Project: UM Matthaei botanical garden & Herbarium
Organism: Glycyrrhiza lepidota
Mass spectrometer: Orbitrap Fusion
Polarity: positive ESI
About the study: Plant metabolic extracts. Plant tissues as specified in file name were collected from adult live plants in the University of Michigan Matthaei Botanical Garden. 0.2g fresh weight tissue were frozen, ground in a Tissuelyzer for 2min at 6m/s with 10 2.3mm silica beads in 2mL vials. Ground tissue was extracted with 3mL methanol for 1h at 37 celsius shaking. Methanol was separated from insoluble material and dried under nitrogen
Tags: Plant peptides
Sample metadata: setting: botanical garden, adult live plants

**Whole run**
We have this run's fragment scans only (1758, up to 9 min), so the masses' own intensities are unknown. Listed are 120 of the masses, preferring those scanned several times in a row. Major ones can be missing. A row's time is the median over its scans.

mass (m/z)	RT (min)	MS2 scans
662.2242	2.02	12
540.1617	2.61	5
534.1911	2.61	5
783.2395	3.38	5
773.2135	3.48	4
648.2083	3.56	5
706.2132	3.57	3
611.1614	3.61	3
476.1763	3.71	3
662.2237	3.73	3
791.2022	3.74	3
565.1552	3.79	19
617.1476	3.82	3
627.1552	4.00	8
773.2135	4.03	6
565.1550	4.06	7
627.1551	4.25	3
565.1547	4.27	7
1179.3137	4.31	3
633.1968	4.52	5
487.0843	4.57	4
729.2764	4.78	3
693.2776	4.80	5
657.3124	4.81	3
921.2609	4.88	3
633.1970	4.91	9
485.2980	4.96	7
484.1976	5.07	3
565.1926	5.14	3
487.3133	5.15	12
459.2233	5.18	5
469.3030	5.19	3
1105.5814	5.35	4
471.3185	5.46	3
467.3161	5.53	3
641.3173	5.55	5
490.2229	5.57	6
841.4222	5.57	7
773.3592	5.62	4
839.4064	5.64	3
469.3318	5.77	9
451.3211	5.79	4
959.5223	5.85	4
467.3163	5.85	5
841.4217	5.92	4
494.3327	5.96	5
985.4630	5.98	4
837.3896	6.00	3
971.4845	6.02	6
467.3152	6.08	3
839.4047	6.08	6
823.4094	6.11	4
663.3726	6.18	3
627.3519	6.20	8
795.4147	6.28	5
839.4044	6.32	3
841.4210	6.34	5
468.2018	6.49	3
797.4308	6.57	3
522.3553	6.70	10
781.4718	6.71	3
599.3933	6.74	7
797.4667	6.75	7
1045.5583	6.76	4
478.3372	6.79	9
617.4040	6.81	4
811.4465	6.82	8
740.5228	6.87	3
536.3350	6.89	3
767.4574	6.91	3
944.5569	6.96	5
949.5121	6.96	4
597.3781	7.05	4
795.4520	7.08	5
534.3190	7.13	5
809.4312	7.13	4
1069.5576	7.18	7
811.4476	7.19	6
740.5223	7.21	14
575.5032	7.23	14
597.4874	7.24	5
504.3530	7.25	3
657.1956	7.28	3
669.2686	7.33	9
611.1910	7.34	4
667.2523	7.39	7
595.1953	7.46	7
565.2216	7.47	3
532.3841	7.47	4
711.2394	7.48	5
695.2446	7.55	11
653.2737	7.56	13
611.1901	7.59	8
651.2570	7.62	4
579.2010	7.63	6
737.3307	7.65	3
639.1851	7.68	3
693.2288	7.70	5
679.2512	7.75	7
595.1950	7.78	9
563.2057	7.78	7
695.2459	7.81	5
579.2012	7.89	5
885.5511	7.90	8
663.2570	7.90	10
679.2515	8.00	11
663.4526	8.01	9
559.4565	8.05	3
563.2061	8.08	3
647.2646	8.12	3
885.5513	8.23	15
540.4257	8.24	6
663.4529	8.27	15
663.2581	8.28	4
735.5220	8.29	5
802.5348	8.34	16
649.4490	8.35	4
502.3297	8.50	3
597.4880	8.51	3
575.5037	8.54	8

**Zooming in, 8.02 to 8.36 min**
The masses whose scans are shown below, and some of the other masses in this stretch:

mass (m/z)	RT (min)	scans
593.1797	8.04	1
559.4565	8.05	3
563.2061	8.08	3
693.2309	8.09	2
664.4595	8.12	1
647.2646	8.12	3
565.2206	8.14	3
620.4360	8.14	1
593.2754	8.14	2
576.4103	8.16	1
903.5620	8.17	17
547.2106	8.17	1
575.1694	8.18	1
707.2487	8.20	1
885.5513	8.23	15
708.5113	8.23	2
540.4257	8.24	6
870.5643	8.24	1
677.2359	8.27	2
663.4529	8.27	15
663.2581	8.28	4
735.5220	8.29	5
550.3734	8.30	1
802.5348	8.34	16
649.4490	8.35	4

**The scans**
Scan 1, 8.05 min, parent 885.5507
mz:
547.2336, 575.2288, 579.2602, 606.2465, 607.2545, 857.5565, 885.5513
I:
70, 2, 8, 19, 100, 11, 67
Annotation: [M+H]+ of C55H72N4O6; a weak lead is Pheophytin-b, C=Cc1c(C)c2cc3nc(c4c5[nH]c(cc6nc(cc1[nH]2)C(C=O)=C6CC)c(C)c5C(=O)C4C(=O)OC)C(CCC(=O)OCC=C(C)CCCC(C)CCCC(C)CCCC(C)C)C3C or something close to it. Confidence 0.67. Class: Tetrapyrroles and derivatives.
Assigned peaks: 547.2336: C33H31N4O4+ | 579.2602: C34H35N4O5+ | 606.2465: C35H34N4O6+• | 607.2545: C35H35N4O6+ | 857.5565: C54H73N4O5+ loss of CO | 885.5513: C55H73N4O6+ (precursor)

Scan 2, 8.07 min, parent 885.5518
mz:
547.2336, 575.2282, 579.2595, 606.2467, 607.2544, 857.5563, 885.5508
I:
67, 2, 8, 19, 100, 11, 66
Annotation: [M+H]+ of C55H72N4O6; a weak lead is Pheophytin-b, C=Cc1c(C)c2cc3nc(c4c5[nH]c(cc6nc(cc1[nH]2)C(C=O)=C6CC)c(C)c5C(=O)C4C(=O)OC)C(CCC(=O)OCC=C(C)CCCC(C)CCCC(C)CCCC(C)C)C3C or something close to it. Confidence 0.67.
Assigned peaks: 547.2336: C33H31N4O4+ | 579.2595: C34H35N4O5+ | 606.2467: C35H34N4O6+• | 607.2544: C35H35N4O6+ | 857.5563: C54H73N4O5+ loss of CO | 885.5508: C55H73N4O6+ (precursor)

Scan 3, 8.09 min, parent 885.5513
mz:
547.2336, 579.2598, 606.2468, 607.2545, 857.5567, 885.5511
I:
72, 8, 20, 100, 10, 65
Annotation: [M+H]+ of C55H72N4O6; a weak lead is Pheophytin-b, C=Cc1c(C)c2cc3nc(c4c5[nH]c(cc6nc(cc1[nH]2)C(C=O)=C6CC)c(C)c5C(=O)C4C(=O)OC)C(CCC(=O)OCC=C(C)CCCC(C)CCCC(C)CCCC(C)C)C3C or something close to it. Confidence 0.67. Class: Tetrapyrroles and derivatives.
Assigned peaks: 547.2336: C33H31N4O4+ | 579.2598: C34H35N4O5+ | 606.2468: C35H34N4O6+• | 607.2545: C35H35N4O6+ | 857.5567: C54H73N4O5+ loss of CO | 885.5511: C55H73N4O6+ (precursor)

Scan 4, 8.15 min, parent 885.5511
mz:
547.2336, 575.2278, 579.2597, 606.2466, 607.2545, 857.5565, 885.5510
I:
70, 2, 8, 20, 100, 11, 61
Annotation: [M+H]+ of C55H72N4O6; a weak lead is Pheophytin-b, C=Cc1c(C)c2cc3nc(c4c5[nH]c(cc6nc(cc1[nH]2)C(C=O)=C6CC)c(C)c5C(=O)C4C(=O)OC)C(CCC(=O)OCC=C(C)CCCC(C)CCCC(C)CCCC(C)C)C3C or something close to it. Confidence 0.67. Class: Tetrapyrroles and derivatives.
Assigned peaks: 547.2336: C33H31N4O4+ | 579.2597: C34H35N4O5+ | 606.2466: C35H34N4O6+• | 607.2545: C35H35N4O6+ | 857.5565: C54H73N4O5+ loss of CO | 885.5510: C55H73N4O6+ (precursor)

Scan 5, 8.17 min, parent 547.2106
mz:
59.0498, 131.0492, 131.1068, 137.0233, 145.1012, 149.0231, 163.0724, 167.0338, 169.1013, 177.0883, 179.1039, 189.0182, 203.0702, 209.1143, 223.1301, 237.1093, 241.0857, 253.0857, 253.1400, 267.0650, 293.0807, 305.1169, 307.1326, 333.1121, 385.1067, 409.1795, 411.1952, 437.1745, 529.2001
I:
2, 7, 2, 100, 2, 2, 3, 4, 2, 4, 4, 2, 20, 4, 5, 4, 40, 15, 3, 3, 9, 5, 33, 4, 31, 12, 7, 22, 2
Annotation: Ion formula probably C35H31O6+. This ion alone may not settle the call. Confidence 0.87.
Assigned peaks: 131.0492: C9H7O+ | 137.0233: C7H5O3+ | 203.0702: C12H11O3+ | 241.0857: C15H13O3+ | 253.0857: C16H13O3+ | 293.0807: C18H13O4+ | 305.1169: C20H17O3+ | 307.1326: C20H19O3+ | 333.1121: C21H17O4+ | 385.1067: C24H17O5+ | 409.1795: C28H25O3+ | 411.1952: C28H27O3+ | 437.1745: C29H25O4+

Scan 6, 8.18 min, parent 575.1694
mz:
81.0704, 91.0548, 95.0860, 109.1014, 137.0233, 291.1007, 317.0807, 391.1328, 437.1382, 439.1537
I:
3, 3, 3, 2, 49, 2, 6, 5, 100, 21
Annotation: Ion formula probably C35H27O8+. Confidence 0.82.
Assigned peaks: 137.0233: C7H5O3+ | 317.0807: C20H13O4+ | 391.1328: C27H19O3+ | 437.1382: C28H21O5+ | 439.1537: C28H23O5+

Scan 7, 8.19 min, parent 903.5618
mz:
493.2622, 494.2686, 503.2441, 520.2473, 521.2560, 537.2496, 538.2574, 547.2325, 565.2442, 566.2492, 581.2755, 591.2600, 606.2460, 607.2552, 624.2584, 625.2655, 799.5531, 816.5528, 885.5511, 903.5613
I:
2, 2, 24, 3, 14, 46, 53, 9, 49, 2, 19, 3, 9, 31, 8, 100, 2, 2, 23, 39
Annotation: [M+H]+ of C55H74N4O7; a weak lead is C=Cc1c(C)c2cc3nc(c4c5nc(cc6[nH]c(cc1[nH]2)c(C)c6CC)C(C)=C5C(=O)OC4(O)C(=O)OC)C(CCC(=O)OCC=C(C)CCCC(C)CCCC(C)CCCC(C)C)C3C or something close to it. Confidence 0.63. Class: Tetrapyrroles and derivatives.
Assigned peaks: 537.2496: C32H33N4O4+ | 547.2325: C33H31N4O4+ | 565.2442: C33H33N4O5+ | 581.2755: C34H37N4O5+ | 606.2460: C37H36NO7+ | 607.2552: C35H35N4O6+ | 625.2655: C35H37N4O7+ | 885.5511: C55H73N4O6+ loss of H2O | 903.5613: C55H75N4O7+ (precursor)

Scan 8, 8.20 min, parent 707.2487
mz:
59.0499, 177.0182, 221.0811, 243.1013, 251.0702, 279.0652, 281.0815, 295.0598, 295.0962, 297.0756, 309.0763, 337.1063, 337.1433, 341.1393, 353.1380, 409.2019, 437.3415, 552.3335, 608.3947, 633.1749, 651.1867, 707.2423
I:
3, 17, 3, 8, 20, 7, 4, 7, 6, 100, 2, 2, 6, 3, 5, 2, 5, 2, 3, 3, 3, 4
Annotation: Tentative formulas, best first: C41H39O11+ 0.18. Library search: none.

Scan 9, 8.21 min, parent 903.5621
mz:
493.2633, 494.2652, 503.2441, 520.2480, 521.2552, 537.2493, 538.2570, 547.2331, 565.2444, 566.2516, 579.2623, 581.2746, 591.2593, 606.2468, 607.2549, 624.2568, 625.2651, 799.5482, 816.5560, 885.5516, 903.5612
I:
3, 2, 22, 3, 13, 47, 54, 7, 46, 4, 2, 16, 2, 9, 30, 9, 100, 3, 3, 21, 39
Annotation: [M+H]+ of C55H74N4O7; a weak lead is C=Cc1c(C)c2cc3nc(c4c5nc(cc6[nH]c(cc1[nH]2)c(C)c6CC)C(C)=C5C(=O)OC4(O)C(=O)OC)C(CCC(=O)OCC=C(C)CCCC(C)CCCC(C)CCCC(C)C)C3C or something close to it. Confidence 0.63. Class: Tetrapyrroles and derivatives.
Assigned peaks: 537.2493: C32H33N4O4+ | 547.2331: C33H31N4O4+ | 565.2444: C33H33N4O5+ | 581.2746: C34H37N4O5+ | 606.2468: C37H36NO7+ | 607.2549: C35H35N4O6+ | 625.2651: C35H37N4O7+ | 885.5516: C55H73N4O6+ loss of H2O | 903.5612: C55H75N4O7+ (precursor)

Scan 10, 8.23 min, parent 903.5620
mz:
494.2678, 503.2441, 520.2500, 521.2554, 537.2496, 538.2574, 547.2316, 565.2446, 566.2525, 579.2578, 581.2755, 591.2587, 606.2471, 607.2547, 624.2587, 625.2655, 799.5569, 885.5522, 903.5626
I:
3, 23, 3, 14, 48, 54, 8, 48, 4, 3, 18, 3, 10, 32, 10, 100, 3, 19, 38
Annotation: [M+H]+ of C55H74N4O7; a weak lead is C=Cc1c(C)c2cc3nc(c4c5nc(cc6[nH]c(cc1[nH]2)c(C)c6CC)C(C)=C5C(=O)OC4(O)C(=O)OC)C(CCC(=O)OCC=C(C)CCCC(C)CCCC(C)CCCC(C)C)C3C or something close to it. Confidence 0.63. Class: Tetrapyrroles and derivatives.
Assigned peaks: 537.2496: C32H33N4O4+ | 565.2446: C33H33N4O5+ | 566.2525: C35H36NO6+ | 581.2755: C34H37N4O5+ | 606.2471: C37H36NO7+ | 607.2547: C35H35N4O6+ | 625.2655: C35H37N4O7+ | 885.5522: C55H73N4O6+ loss of H2O | 903.5626: C55H75N4O7+ (precursor)

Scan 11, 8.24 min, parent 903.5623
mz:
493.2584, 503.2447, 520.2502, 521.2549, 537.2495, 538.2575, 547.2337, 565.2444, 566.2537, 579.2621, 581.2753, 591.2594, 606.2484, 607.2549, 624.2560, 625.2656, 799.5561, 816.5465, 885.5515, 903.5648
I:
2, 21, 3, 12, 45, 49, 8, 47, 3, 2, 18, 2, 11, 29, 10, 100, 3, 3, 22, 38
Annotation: [M+H]+ of C55H74N4O7; a weak lead is C=Cc1c(C)c2cc3nc(c4c5nc(cc6[nH]c(cc1[nH]2)c(C)c6CC)C(C)=C5C(=O)OC4(O)C(=O)OC)C(CCC(=O)OCC=C(C)CCCC(C)CCCC(C)CCCC(C)C)C3C or something close to it. Confidence 0.63. Class: Tetrapyrroles and derivatives.
Assigned peaks: 537.2495: C32H33N4O4+ | 547.2337: C33H31N4O4+ | 565.2444: C33H33N4O5+ | 581.2753: C34H37N4O5+ | 606.2484: C37H36NO7+ | 607.2549: C35H35N4O6+ | 624.2560: C35H36N4O7+• | 625.2656: C35H37N4O7+ | 885.5515: C55H73N4O6+ loss of H2O | 903.5648: C55H75N4O7+ (precursor)

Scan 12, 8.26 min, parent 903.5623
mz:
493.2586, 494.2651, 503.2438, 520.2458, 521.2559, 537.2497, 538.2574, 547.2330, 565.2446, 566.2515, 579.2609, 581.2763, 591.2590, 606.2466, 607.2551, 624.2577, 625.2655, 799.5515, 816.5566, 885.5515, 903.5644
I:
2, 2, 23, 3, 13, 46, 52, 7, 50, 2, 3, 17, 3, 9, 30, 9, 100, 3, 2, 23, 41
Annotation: [M+H]+ of C55H74N4O7; a weak lead is C=Cc1c(C)c2cc3nc(c4c5nc(cc6[nH]c(cc1[nH]2)c(C)c6CC)C(C)=C5C(=O)OC4(O)C(=O)OC)C(CCC(=O)OCC=C(C)CCCC(C)CCCC(C)CCCC(C)C)C3C or something close to it. Confidence 0.63.
Assigned peaks: 537.2497: C32H33N4O4+ | 547.2330: C33H31N4O4+ | 565.2446: C33H33N4O5+ | 581.2763: C34H37N4O5+ | 606.2466: C37H36NO7+ | 607.2551: C35H35N4O6+ | 625.2655: C35H37N4O7+ | 885.5515: C55H73N4O6+ loss of H2O | 903.5644: C55H75N4O7+ (precursor)

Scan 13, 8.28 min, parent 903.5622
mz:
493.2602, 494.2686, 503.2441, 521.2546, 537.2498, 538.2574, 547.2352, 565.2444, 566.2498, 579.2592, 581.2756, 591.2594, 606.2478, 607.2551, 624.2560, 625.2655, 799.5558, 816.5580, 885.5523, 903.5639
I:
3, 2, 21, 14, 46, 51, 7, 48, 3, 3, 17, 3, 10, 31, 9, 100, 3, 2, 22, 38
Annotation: [M+H]+ of C55H74N4O7; a weak lead is C=Cc1c(C)c2cc3nc(c4c5nc(cc6[nH]c(cc1[nH]2)c(C)c6CC)C(C)=C5C(=O)OC4(O)C(=O)OC)C(CCC(=O)OCC=C(C)CCCC(C)CCCC(C)CCCC(C)C)C3C or something close to it. Confidence 0.63. Class: Tetrapyrroles and derivatives.
Assigned peaks: 537.2498: C32H33N4O4+ | 547.2352: C33H31N4O4+ | 565.2444: C33H33N4O5+ | 581.2756: C34H37N4O5+ | 606.2478: C37H36NO7+ | 607.2551: C35H35N4O6+ | 625.2655: C35H37N4O7+ | 885.5523: C55H73N4O6+ loss of H2O | 903.5639: C55H75N4O7+ (precursor)

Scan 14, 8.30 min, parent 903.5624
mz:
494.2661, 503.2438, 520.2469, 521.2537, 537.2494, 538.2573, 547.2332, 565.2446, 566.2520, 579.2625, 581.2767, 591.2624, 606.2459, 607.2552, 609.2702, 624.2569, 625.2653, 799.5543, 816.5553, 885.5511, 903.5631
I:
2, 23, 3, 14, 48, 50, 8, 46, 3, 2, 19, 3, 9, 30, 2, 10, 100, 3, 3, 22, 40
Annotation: [M+H]+ of C55H74N4O7; a weak lead is C=Cc1c(C)c2cc3nc(c4c5nc(cc6[nH]c(cc1[nH]2)c(C)c6CC)C(C)=C5C(=O)OC4(O)C(=O)OC)C(CCC(=O)OCC=C(C)CCCC(C)CCCC(C)CCCC(C)C)C3C or something close to it. Confidence 0.63. Class: Tetrapyrroles and derivatives.
Assigned peaks: 537.2494: C32H33N4O4+ | 547.2332: C33H31N4O4+ | 565.2446: C33H33N4O5+ | 581.2767: C34H37N4O5+ | 606.2459: C37H36NO7+ | 607.2552: C35H35N4O6+ | 625.2653: C35H37N4O7+ | 885.5511: C55H73N4O6+ loss of H2O | 903.5631: C55H75N4O7+ (precursor)

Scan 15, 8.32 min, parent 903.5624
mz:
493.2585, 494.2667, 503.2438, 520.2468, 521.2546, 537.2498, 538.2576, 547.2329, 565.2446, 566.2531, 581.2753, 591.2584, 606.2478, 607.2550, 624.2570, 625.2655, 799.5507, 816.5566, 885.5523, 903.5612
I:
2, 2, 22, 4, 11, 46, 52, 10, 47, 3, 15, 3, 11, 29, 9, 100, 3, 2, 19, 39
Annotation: [M+H]+ of C55H74N4O7; a weak lead is C=Cc1c(C)c2cc3nc(c4c5nc(cc6[nH]c(cc1[nH]2)c(C)c6CC)C(C)=C5C(=O)OC4(O)C(=O)OC)C(CCC(=O)OCC=C(C)CCCC(C)CCCC(C)CCCC(C)C)C3C or something close to it. Confidence 0.63. Class: Tetrapyrroles and derivatives.
Assigned peaks: 537.2498: C32H33N4O4+ | 547.2329: C33H31N4O4+ | 565.2446: C33H33N4O5+ | 581.2753: C34H37N4O5+ | 606.2478: C37H36NO7+ | 607.2550: C35H35N4O6+ | 625.2655: C35H37N4O7+ | 885.5523: C55H73N4O6+ loss of H2O | 903.5612: C55H75N4O7+ (precursor)

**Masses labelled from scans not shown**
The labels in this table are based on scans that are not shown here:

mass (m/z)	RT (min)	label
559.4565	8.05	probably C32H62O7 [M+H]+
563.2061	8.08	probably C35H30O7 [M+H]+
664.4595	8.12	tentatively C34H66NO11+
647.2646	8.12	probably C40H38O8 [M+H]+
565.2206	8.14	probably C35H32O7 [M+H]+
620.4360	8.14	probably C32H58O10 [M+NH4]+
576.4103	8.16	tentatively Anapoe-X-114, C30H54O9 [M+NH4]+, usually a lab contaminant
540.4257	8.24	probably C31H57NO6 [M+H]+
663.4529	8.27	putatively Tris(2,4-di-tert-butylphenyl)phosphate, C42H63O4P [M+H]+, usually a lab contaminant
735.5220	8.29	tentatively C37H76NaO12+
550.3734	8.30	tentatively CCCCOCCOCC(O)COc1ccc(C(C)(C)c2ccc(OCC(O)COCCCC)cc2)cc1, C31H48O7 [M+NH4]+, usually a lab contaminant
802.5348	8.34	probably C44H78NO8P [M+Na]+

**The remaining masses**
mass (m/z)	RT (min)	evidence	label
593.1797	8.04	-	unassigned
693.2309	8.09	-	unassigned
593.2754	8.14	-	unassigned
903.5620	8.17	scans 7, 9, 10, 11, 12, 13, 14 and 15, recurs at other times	tentatively C=Cc1c(C)c2cc3nc(c4c5nc(cc6[nH]c(cc1[nH]2)c(C)c6CC)C(C)=C5C(=O)OC4(O)C(=O)OC)C(CCC(=O)OCC=C(C)CCCC(C)CCCC(C)CCCC(C)C)C3C or an isomer, C55H74N4O7 [M+H]+ (perhaps background, or a peak's tail)
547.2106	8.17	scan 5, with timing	probably [M+H-H2O]+ of the molecule that gives 565.2206 (C35H32O7)
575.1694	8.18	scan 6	tentatively C35H27O8+
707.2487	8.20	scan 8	unassigned
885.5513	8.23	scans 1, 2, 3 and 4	tentatively Pheophytin-b or an isomer, C55H72N4O6 [M+H]+
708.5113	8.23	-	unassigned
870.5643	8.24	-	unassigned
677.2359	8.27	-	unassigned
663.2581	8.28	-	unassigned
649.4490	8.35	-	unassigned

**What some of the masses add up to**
- At 8.14 min, 2 masses probably come from one molecule, C35H32O7: 565.2206 [M+H]+ and 547.2106 [M+H-H2O]+.